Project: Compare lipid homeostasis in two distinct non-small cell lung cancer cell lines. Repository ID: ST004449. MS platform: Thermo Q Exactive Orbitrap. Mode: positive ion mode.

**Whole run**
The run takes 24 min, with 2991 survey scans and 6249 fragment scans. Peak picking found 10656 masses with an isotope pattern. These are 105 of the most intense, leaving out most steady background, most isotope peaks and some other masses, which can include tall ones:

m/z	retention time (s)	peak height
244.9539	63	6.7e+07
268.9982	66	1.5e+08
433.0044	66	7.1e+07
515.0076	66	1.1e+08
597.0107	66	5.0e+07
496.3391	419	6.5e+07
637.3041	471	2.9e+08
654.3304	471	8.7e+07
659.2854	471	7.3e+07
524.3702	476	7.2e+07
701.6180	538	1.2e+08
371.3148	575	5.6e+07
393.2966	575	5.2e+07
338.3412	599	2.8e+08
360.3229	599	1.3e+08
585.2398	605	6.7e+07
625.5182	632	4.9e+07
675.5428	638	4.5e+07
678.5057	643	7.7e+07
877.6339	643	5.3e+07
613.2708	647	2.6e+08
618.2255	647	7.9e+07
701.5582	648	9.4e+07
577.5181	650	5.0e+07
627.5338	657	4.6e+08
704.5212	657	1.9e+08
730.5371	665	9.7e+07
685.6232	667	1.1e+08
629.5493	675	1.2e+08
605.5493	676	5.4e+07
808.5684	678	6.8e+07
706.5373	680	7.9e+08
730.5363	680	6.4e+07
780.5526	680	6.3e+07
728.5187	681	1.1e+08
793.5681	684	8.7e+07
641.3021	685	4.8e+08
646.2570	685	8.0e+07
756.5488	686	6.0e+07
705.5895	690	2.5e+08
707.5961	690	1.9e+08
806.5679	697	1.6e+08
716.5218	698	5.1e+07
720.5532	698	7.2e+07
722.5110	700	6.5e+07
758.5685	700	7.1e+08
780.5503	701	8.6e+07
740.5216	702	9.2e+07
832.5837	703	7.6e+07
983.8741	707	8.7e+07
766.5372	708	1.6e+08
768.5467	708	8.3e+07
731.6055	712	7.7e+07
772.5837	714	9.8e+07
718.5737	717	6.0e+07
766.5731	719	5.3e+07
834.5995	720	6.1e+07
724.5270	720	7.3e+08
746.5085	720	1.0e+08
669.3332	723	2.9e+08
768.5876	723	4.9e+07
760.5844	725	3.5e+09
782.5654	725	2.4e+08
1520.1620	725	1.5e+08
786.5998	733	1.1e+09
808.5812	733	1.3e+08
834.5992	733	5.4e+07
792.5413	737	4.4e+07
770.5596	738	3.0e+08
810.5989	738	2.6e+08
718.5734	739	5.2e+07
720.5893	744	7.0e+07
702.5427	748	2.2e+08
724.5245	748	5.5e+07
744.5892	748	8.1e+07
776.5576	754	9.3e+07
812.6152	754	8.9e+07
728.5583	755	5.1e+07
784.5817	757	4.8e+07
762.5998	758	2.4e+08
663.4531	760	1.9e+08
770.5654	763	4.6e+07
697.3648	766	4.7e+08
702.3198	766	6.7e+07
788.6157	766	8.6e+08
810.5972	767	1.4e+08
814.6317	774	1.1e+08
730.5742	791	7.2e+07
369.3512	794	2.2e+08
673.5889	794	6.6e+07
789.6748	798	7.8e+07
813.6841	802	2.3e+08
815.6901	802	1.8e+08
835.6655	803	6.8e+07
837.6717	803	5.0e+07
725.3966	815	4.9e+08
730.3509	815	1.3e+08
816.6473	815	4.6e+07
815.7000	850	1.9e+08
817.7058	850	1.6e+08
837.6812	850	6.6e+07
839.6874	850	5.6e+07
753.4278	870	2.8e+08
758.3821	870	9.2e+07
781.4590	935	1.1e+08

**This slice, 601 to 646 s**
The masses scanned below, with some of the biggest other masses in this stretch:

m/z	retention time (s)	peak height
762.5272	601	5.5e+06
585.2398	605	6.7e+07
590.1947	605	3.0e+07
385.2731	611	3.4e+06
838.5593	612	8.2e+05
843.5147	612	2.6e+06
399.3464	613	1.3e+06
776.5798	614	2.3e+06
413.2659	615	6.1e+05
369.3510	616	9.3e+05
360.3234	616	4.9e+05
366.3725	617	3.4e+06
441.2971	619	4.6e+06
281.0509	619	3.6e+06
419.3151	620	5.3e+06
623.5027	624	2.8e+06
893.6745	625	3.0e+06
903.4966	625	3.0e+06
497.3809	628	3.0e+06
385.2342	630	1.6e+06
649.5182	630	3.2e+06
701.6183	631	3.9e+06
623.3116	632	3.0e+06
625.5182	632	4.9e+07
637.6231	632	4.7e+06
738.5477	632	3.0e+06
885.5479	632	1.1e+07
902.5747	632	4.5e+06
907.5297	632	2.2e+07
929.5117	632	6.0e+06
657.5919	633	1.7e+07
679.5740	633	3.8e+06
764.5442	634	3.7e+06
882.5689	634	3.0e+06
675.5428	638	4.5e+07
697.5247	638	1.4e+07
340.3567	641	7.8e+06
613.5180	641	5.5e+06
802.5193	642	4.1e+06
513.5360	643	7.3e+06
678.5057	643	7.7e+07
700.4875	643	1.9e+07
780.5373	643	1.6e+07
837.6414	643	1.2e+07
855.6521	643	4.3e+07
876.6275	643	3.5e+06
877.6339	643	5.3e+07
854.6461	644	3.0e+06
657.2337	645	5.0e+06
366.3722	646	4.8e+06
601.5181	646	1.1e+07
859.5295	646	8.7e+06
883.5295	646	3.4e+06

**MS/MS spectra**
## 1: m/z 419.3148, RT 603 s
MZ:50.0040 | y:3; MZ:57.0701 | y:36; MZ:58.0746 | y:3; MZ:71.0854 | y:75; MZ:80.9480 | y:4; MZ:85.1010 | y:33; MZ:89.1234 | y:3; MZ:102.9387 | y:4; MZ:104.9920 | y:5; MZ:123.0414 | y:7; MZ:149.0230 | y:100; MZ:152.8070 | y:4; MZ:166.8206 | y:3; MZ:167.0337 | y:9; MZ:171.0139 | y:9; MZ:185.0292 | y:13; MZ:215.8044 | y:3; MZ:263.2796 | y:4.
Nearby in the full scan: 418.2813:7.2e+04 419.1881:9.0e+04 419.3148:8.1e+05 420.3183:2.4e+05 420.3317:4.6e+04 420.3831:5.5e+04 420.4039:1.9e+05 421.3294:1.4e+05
Ion C26H43O4+, likely [M+H]+ of C26H42O4; structure open. Likely class: Benzene and substituted derivatives.
Annotated peaks:
- 57.0701: C4H9+
- 71.0854: C5H11+
- 85.1010: C6H13+
- 149.0230: C8H5O3+
- 167.0337: C8H7O4+

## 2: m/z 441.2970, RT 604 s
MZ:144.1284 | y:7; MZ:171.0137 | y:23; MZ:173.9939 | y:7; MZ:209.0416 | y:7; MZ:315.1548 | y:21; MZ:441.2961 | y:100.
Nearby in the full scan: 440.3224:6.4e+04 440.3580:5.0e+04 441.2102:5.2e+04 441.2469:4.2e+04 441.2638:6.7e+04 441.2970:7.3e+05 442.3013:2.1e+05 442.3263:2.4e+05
Elutes with scan 1, and together they fit one molecule, C26H42O4, as [M+H]+ there and [M+Na]+ here. So this ion is probably C26H42NaO4+.

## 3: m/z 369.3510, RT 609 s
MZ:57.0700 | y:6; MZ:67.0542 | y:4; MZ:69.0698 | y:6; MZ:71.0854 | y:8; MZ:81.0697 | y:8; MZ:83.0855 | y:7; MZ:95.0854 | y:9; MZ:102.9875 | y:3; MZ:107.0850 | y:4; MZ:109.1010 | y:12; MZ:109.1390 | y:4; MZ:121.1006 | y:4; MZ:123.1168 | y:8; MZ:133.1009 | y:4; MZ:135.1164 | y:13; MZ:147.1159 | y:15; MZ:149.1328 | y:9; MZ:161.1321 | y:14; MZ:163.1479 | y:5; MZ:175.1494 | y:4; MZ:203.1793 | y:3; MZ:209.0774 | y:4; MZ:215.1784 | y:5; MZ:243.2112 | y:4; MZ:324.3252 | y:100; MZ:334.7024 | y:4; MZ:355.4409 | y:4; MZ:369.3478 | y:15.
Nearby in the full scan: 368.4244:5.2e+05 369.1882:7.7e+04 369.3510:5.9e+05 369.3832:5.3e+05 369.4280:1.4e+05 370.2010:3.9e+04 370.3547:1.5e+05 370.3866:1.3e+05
Ion formula probably C27H45+. The spectrum may be mixed.

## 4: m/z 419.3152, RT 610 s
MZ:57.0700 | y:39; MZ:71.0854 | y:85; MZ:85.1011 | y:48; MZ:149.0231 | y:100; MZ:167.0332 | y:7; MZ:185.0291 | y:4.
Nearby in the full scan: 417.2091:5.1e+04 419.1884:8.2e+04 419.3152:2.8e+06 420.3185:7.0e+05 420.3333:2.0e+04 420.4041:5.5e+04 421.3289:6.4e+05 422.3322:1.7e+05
Ion C26H43O4+, likely [M+H]+ of C26H42O4; structure open. Likely class: Benzene and substituted derivatives.
Annotated peaks:
- 57.0700: C4H9+
- 71.0854: C5H11+
- 85.1011: C6H13+
- 149.0231: C8H5O3+
- 167.0332: C8H7O4+

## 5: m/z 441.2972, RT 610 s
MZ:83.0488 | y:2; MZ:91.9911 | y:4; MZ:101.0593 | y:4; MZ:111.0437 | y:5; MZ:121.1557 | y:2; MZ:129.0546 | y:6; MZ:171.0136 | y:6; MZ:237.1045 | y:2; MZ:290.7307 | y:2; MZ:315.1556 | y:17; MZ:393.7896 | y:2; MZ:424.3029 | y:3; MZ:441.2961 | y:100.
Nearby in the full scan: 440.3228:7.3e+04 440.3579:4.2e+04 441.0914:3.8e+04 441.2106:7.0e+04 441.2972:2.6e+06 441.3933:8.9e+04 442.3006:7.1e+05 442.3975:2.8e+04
Comes out with scan 1, and together they fit one molecule, C26H42O4, as [M+H]+ there and [M+Na]+ here. Tentatively Diisononyl phthalate, CC(C)CCCCCCOC(=O)c1ccccc1C(=O)OCCCCCCC(C)C or a related isomer (C26H42O4, [M+Na]+). Likely class: Benzene and substituted derivatives. This scan alone may not settle the call.
Annotated peaks:
- 83.0488: C5H7O+
- 101.0593: C5H9O2+
- 111.0437: C6H7O2+
- 129.0546: C6H9O3+
- 315.1556: C17H24NaO4+ loss of C9H18
- 441.2961: precursor
Structure candidates for C26H42O4 [M+Na]+, most likely first:
- 35% Diisononyl phthalate, CC(C)CCCCCCOC(=O)c1ccccc1C(=O)OCCCCCCC(C)C
- 65% not listed

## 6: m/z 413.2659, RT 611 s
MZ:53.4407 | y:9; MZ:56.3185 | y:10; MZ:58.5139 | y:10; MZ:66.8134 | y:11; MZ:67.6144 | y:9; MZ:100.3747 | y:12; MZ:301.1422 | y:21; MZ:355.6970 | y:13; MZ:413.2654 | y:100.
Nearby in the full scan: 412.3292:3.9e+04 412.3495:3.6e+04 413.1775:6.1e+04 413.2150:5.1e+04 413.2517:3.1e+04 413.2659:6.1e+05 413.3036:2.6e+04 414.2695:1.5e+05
Ion formula probably C24H38NaO4+. This scan alone may not settle the call.

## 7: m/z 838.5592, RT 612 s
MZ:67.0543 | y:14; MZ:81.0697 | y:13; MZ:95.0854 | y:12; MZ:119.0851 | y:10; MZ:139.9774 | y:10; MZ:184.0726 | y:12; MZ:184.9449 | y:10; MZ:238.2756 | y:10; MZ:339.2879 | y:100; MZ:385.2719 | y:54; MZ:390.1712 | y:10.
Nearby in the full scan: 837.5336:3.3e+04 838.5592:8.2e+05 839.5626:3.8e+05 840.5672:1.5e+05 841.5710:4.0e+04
The ion is C46H81NO10P+. Likely class: Glycerophospholipids.
Annotated peaks:
- 67.0543: C5H7+
- 81.0697: C6H9+
- 95.0854: C7H11+
- 119.0851: C9H11+
- 184.0726: C5H15NO4P+
- 339.2879: C21H39O3+

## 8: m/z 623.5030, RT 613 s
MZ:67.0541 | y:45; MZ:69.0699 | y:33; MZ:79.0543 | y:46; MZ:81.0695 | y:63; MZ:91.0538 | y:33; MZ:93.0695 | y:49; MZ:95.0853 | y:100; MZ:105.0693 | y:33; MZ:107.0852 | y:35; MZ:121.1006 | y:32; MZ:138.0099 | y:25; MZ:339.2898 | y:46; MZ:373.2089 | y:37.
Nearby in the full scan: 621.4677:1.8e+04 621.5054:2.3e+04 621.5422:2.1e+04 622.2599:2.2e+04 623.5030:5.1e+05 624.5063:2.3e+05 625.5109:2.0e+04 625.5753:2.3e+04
Ion formula probably C41H67O4+.
Annotated peaks:
- 67.0541: C5H7+
- 69.0699: C5H9+
- 79.0543: C6H7+
- 81.0695: C6H9+
- 91.0538: C7H7+
- 93.0695: C7H9+
- 95.0853: C7H11+
- 105.0693: C8H9+
- 107.0852: C8H11+
- 121.1006: C9H13+
- 339.2898: C21H39O3+

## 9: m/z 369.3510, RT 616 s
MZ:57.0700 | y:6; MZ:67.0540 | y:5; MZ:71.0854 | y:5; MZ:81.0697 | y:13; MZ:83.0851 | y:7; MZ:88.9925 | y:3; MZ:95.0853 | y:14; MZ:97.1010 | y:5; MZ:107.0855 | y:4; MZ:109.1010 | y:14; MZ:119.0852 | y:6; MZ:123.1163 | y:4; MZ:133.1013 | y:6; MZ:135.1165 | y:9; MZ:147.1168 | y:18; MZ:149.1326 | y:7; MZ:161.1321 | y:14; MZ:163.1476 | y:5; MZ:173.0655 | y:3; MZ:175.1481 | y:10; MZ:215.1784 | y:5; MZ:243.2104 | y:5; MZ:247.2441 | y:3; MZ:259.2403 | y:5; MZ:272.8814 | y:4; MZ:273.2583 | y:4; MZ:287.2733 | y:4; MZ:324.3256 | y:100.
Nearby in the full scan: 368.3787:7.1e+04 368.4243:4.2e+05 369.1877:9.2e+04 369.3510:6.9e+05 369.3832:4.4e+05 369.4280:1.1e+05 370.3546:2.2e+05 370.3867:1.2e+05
The ion is C27H45+. The spectrum may be mixed.

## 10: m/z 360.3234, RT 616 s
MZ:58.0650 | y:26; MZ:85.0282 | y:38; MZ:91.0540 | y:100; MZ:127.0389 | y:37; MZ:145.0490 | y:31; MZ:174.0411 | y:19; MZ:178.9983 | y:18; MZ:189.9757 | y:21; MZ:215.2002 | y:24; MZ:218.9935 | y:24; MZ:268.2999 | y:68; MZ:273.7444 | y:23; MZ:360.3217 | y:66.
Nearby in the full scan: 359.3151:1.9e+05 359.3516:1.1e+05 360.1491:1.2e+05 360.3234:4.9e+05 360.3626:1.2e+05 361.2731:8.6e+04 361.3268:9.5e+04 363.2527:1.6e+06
Low-mass fragments fit 127.0389 C6H7O3+, 91.0540 C7H7+, 85.0282 C4H5O2+, 58.0650 C3H8N+. Possible markers: 91.0540 (benzyl or tropylium).

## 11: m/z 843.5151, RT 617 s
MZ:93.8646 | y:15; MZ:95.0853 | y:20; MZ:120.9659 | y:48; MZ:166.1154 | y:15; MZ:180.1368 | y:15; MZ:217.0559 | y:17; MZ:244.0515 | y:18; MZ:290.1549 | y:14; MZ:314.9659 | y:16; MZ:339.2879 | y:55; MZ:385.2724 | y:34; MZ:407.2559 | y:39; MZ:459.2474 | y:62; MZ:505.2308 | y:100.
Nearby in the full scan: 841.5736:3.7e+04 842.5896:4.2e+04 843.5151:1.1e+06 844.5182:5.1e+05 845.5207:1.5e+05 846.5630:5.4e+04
Ion formula probably C46H77NaO10P+.
Annotated peaks:
- 95.0853: C7H11+
- 339.2879: C21H39O3+
- 385.2724: C25H37O3+
- 459.2474: C21H41NaO7P+
- 505.2308: C25H39NaO7P+

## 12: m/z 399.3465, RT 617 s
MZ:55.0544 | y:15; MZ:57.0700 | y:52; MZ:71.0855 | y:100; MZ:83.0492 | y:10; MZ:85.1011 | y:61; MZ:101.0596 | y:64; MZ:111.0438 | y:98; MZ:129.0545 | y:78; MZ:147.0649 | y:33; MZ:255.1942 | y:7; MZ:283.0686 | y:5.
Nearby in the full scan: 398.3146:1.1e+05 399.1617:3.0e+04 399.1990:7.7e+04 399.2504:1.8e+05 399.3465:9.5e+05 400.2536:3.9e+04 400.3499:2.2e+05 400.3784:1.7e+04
Ion C24H47O4+, likely [M+H]+ of C24H46O4; structure open. Likely class: Fatty Acyls.
Annotated peaks:
- 55.0544: C4H7+
- 57.0700: C4H9+
- 71.0855: C5H11+
- 83.0492: C5H7O+
- 85.1011: C6H13+
- 101.0596: C5H9O2+
- 111.0438: C6H7O2+
- 129.0545: C6H9O3+
- 147.0649: C6H11O4+
- 255.1942: C15H27O3+ loss of C9H20O
Structure candidates for C24H46O4 [M+H]+, most likely first:
- 16% bis(7-methyloctyl) hexanedioate, CC(C)CCCCCCOC(=O)CCCCC(=O)OCCCCCCC(C)C
- 3% dinonyl hexanedioate, CCCCCCCCCOC(=O)CCCCC(=O)OCCCCCCCCC
- 81% not listed

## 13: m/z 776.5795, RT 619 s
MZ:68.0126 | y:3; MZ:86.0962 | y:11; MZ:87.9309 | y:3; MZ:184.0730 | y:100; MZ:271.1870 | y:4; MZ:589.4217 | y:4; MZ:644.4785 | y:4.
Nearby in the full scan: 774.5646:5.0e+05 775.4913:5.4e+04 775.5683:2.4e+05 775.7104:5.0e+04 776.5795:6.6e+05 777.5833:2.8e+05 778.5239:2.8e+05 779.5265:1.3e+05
A weak lead: PC 34:1;O, C42H82NO9P, [M+H]+.
Annotated peaks:
- 86.0962: C5H12N+
- 184.0730: C5H15NO4P+
- 644.4785: C39H67NO4P+

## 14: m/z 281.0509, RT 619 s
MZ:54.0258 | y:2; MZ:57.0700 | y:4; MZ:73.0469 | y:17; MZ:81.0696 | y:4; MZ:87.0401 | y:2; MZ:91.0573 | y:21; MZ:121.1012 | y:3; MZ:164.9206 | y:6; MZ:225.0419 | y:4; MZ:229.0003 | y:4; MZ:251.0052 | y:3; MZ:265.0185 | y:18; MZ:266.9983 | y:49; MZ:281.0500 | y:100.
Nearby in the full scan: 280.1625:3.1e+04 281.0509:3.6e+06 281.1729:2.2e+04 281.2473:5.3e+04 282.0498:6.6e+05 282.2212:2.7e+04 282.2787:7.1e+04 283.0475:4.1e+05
Reads as siloxane background ion.

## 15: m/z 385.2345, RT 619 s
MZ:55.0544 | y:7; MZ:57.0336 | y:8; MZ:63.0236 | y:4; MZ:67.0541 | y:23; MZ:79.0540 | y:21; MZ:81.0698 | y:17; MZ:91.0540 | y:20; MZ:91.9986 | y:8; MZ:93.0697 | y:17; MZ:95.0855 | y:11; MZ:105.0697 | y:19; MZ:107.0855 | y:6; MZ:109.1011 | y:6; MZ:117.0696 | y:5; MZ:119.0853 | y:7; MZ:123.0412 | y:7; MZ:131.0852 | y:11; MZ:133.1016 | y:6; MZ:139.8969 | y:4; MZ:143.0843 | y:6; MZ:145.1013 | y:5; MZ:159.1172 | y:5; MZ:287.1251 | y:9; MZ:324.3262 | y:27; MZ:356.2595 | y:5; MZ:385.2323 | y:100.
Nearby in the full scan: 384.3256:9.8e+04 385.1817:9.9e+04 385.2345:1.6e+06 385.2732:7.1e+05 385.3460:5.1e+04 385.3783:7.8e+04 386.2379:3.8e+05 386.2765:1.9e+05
Ion C22H34NaO4+, likely [M+Na]+ of C22H34O4; structure open.
Annotated peaks:
- 55.0544: C4H7+
- 57.0336: C3H5O+
- 63.0236: C5H3+
- 67.0541: C5H7+
- 79.0540: C6H7+
- 81.0698: C6H9+
- 91.0540: C7H7+
- 93.0697: C7H9+
- 95.0855: C7H11+
- 105.0697: C8H9+
- 107.0855: C8H11+
- 109.1011: C8H13+
- 117.0696: C9H9+
- 119.0853: C9H11+
- 123.0412: C5H8NaO2+
- 131.0852: C10H11+
- 133.1016: C10H13+
- 145.1013: C11H13+
- 159.1172: C12H15+
- 287.1251: C15H20NaO4+ loss of C7H14
- 385.2323: precursor

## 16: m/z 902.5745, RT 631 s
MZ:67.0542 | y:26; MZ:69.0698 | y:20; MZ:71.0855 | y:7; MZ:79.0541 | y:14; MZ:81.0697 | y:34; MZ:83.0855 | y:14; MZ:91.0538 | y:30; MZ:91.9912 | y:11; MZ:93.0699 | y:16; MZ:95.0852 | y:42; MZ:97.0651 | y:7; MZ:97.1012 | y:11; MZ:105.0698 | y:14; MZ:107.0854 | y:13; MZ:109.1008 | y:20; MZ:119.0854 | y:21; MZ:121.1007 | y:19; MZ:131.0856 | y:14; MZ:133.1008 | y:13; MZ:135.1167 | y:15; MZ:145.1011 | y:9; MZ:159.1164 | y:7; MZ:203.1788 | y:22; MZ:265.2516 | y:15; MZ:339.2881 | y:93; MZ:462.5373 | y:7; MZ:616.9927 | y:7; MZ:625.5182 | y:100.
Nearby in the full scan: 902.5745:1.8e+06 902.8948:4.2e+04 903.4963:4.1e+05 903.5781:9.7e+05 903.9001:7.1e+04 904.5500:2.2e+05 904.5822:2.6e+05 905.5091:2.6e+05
Fragments are those of a phosphatidylinositol. Mass fits PI 38:5, C47H81O13P, as [M+NH4]+.
Annotated peaks:
- 67.0542: C5H7+
- 69.0698: C5H9+
- 71.0855: C5H11+
- 79.0541: C6H7+
- 81.0697: C6H9+
- 83.0855: C6H11+
- 91.0538: C7H7+
- 93.0699: C7H9+
- 95.0852: C7H11+
- 97.0651: C6H9O+
- 97.1012: C7H13+
- 105.0698: C8H9+
- 107.0854: C8H11+
- 109.1008: C8H13+
- 119.0854: C9H11+
- 121.1007: C9H13+
- 131.0856: C10H11+
- 133.1008: C10H13+
- 135.1167: C10H15+
- 145.1011: C11H13+
- 159.1164: C12H15+
- 203.1788: C15H23+
- 265.2516: C18H33O+
- 339.2881: C21H39O3+
- 625.5182: C41H69O4+

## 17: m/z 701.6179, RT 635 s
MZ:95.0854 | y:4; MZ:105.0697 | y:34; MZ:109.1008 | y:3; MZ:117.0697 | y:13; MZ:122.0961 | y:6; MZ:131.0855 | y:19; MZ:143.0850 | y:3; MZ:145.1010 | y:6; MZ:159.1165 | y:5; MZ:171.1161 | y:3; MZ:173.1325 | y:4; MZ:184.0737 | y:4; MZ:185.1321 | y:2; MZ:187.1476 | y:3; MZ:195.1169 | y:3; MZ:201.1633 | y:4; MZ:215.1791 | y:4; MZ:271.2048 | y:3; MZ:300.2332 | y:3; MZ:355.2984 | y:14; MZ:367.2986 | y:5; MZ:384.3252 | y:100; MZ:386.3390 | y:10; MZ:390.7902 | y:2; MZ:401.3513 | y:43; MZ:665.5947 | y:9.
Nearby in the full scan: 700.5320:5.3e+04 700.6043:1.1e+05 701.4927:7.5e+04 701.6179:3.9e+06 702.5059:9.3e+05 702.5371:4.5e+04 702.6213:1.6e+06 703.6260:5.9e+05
Ion formula probably C44H81N2O4+. Likely class: Fatty Acyls.
Annotated peaks:
- 105.0697: C8H9+
- 117.0697: C9H9+
- 122.0961: C8H12N+
- 131.0855: C10H11+
- 145.1010: C11H13+
- 159.1165: C12H15+
- 355.2984: C25H39O+
- 367.2986: C26H39O+
- 384.3252: C26H42NO+
- 401.3513: C26H45N2O+
- 665.5947: C44H77N2O2+ loss of 2 H2O
Structure candidates for C44H80N2O4 [M+H]+, most likely first:
- 33% CCCCCCC(O)CCCCCCCCCCC(=O)NCc1cccc(CNC(=O)CCCCCCCCCCC(O)CCCCCC)c1
- 67% not listed

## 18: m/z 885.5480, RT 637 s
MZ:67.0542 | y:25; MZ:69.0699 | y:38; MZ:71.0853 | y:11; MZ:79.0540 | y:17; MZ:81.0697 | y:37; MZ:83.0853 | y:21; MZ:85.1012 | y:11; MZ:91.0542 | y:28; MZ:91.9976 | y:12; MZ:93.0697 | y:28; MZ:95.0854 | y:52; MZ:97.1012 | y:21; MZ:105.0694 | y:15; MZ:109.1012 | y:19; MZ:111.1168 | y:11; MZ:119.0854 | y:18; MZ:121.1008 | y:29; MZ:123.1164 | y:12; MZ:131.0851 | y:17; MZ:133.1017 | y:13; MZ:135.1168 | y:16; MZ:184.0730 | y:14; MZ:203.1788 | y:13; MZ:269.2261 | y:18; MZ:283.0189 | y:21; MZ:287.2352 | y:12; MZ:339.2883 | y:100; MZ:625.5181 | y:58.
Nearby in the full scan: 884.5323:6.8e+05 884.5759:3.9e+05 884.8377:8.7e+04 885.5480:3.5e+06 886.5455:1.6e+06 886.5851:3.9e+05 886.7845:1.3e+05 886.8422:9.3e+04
Elutes with scan 16, and together they fit one molecule, C47H81O13P, as [M+NH4]+ there and [M+H]+ here. That would make the ion C47H82O13P+.
Annotated peaks:
- 67.0542: C5H7+
- 69.0699: C5H9+
- 71.0853: C5H11+
- 79.0540: C6H7+
- 81.0697: C6H9+
- 83.0853: C6H11+
- 85.1012: C6H13+
- 91.0542: C7H7+
- 93.0697: C7H9+
- 95.0854: C7H11+
- 97.1012: C7H13+
- 105.0694: C8H9+
- 109.1012: C8H13+
- 111.1168: C8H15+
- 119.0854: C9H11+
- 121.1008: C9H13+
- 123.1164: C9H15+
- 131.0851: C10H11+
- 133.1017: C10H13+
- 135.1168: C10H15+
- 203.1788: C15H23+
- 269.2261: C20H29+
- 339.2883: C21H39O3+
- 625.5181: C41H69O4+

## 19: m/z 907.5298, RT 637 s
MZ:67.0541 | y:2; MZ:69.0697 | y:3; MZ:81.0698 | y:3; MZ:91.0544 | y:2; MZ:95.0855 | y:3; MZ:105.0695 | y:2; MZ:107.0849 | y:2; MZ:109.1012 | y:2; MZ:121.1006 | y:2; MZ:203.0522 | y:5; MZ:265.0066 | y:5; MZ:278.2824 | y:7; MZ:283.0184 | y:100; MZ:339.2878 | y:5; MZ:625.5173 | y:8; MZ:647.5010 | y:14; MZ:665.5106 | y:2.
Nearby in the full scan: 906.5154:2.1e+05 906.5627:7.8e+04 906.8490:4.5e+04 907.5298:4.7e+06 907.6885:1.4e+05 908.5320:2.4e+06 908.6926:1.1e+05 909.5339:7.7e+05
Appears at about the same time as scan 16, and the two masses fit one molecule, C47H81O13P, as [M+NH4]+ there and [M+Na]+ here. The ion is then C47H81NaO13P+.
Annotated peaks:
- 203.0522: C6H12NaO6+
- 283.0184: C6H13NaO9P+
- 339.2878: C21H39O3+

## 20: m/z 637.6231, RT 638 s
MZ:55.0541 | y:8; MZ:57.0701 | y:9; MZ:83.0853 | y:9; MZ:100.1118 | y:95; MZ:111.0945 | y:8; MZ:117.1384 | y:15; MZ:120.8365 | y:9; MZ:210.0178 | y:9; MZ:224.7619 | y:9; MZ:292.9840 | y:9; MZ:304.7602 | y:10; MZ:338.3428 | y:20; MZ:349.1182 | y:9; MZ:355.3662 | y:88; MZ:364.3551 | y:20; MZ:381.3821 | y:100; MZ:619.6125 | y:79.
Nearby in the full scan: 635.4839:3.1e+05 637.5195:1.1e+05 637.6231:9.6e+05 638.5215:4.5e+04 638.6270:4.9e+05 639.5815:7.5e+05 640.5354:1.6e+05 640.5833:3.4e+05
Ion C40H81N2O3+, likely [M+H]+ of C40H80N2O3; structure open. Likely class: Fatty Acyls.
Annotated peaks:
- 55.0541: C4H7+
- 57.0701: C4H9+
- 83.0853: C6H11+
- 100.1118: C6H14N+
- 117.1384: C6H17N2+
- 381.3821: C24H49N2O+
- 619.6125: C40H79N2O2+ loss of H2O

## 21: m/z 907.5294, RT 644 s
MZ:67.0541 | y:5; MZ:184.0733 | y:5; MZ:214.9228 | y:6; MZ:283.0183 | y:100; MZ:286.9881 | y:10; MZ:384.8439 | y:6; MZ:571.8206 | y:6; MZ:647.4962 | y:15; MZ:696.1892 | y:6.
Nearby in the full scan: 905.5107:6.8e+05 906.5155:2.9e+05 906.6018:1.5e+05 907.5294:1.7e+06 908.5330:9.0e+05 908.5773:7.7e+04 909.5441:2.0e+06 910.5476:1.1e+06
This mass peaks at the same time as that of scan 16, and together they fit one molecule, C47H81O13P, as [M+NH4]+ there and [M+Na]+ here. The ion is then C47H81NaO13P+.
Annotated peaks:
- 67.0541: C5H7+
- 283.0183: C6H13NaO9P+
- 647.4962: C34H73NaO7P+

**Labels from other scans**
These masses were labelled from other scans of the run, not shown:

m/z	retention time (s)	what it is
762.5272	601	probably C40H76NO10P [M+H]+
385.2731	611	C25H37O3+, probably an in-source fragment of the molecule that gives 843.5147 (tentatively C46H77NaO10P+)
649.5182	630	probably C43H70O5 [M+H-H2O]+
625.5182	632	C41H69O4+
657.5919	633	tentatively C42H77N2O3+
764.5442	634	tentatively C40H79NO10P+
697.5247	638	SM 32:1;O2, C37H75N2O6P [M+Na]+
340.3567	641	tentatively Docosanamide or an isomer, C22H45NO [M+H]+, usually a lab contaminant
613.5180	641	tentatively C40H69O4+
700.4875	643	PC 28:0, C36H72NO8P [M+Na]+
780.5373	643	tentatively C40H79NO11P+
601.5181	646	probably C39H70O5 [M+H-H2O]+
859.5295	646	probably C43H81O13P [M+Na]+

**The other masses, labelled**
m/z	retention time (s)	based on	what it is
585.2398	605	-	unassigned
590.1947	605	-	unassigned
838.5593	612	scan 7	C46H81NO10P+
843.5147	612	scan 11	tentatively C46H77NaO10P+
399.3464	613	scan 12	probably C24H46O4 [M+H]+
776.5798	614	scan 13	tentatively PC 34:1;O, C42H82NO9P [M+H]+
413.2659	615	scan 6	tentatively C24H38NaO4+
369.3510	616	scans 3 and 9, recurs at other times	tentatively C27H45+ (the spectrum may be mixed) (perhaps background, or a peak's tail)
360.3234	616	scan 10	unassigned
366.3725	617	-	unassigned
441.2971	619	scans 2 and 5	tentatively Diisononyl phthalate or an isomer, C26H42O4 [M+Na]+, usually a lab contaminant
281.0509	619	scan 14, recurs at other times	probably a siloxane background ion (perhaps background, or a peak's tail)
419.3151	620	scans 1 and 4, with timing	probably [M+H]+ of the molecule that gives 441.2971 (tentatively Diisononyl phthalate or an isomer), usually a lab contaminant
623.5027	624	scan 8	tentatively C41H67O4+
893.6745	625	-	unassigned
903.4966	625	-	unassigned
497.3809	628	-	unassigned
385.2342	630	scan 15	probably C22H34O4 [M+Na]+
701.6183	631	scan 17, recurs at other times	tentatively C44H81N2O4+ (perhaps background, or a peak's tail)
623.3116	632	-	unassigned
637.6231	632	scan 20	probably C40H80N2O3 [M+H]+
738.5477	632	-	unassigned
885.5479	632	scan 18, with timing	probably [M+H]+ of the molecule that gives 902.5747 (PI 38:5)
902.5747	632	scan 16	PI 38:5, C47H81O13P [M+NH4]+
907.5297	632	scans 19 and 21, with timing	probably [M+Na]+ of the molecule that gives 902.5747 (PI 38:5)
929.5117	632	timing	probably [M+2Na-H]+ of the molecule that gives 902.5747 (PI 38:5)
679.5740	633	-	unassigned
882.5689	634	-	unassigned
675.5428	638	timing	probably [M+H]+ of the molecule that gives 697.5247 (SM 32:1;O2)
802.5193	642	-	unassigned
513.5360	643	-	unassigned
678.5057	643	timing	probably [M+H]+ of the molecule that gives 700.4875 (PC 28:0)
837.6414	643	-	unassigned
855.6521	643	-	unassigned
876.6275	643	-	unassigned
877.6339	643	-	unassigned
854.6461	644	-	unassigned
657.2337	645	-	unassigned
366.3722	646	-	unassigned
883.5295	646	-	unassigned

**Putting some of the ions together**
- At 619 s, 2 masses probably come from one molecule, tentatively Diisononyl phthalate or an isomer (C26H42O4), usually a lab contaminant: 441.2971 [M+Na]+ and 419.3151 [M+H]+.
- At 632 s, 4 masses probably come from one molecule, PI 38:5 (C47H81O13P): 902.5747 [M+NH4]+, 885.5479 [M+H]+, 907.5297 [M+Na]+ and 929.5117 [M+2Na-H]+.
- At 638 s, 2 masses probably come from one molecule, SM 32:1;O2 (C37H75N2O6P): 697.5247 [M+Na]+ and 675.5428 [M+H]+.
- At 643 s, 2 masses probably come from one molecule, PC 28:0 (C36H72NO8P): 700.4875 [M+Na]+ and 678.5057 [M+H]+.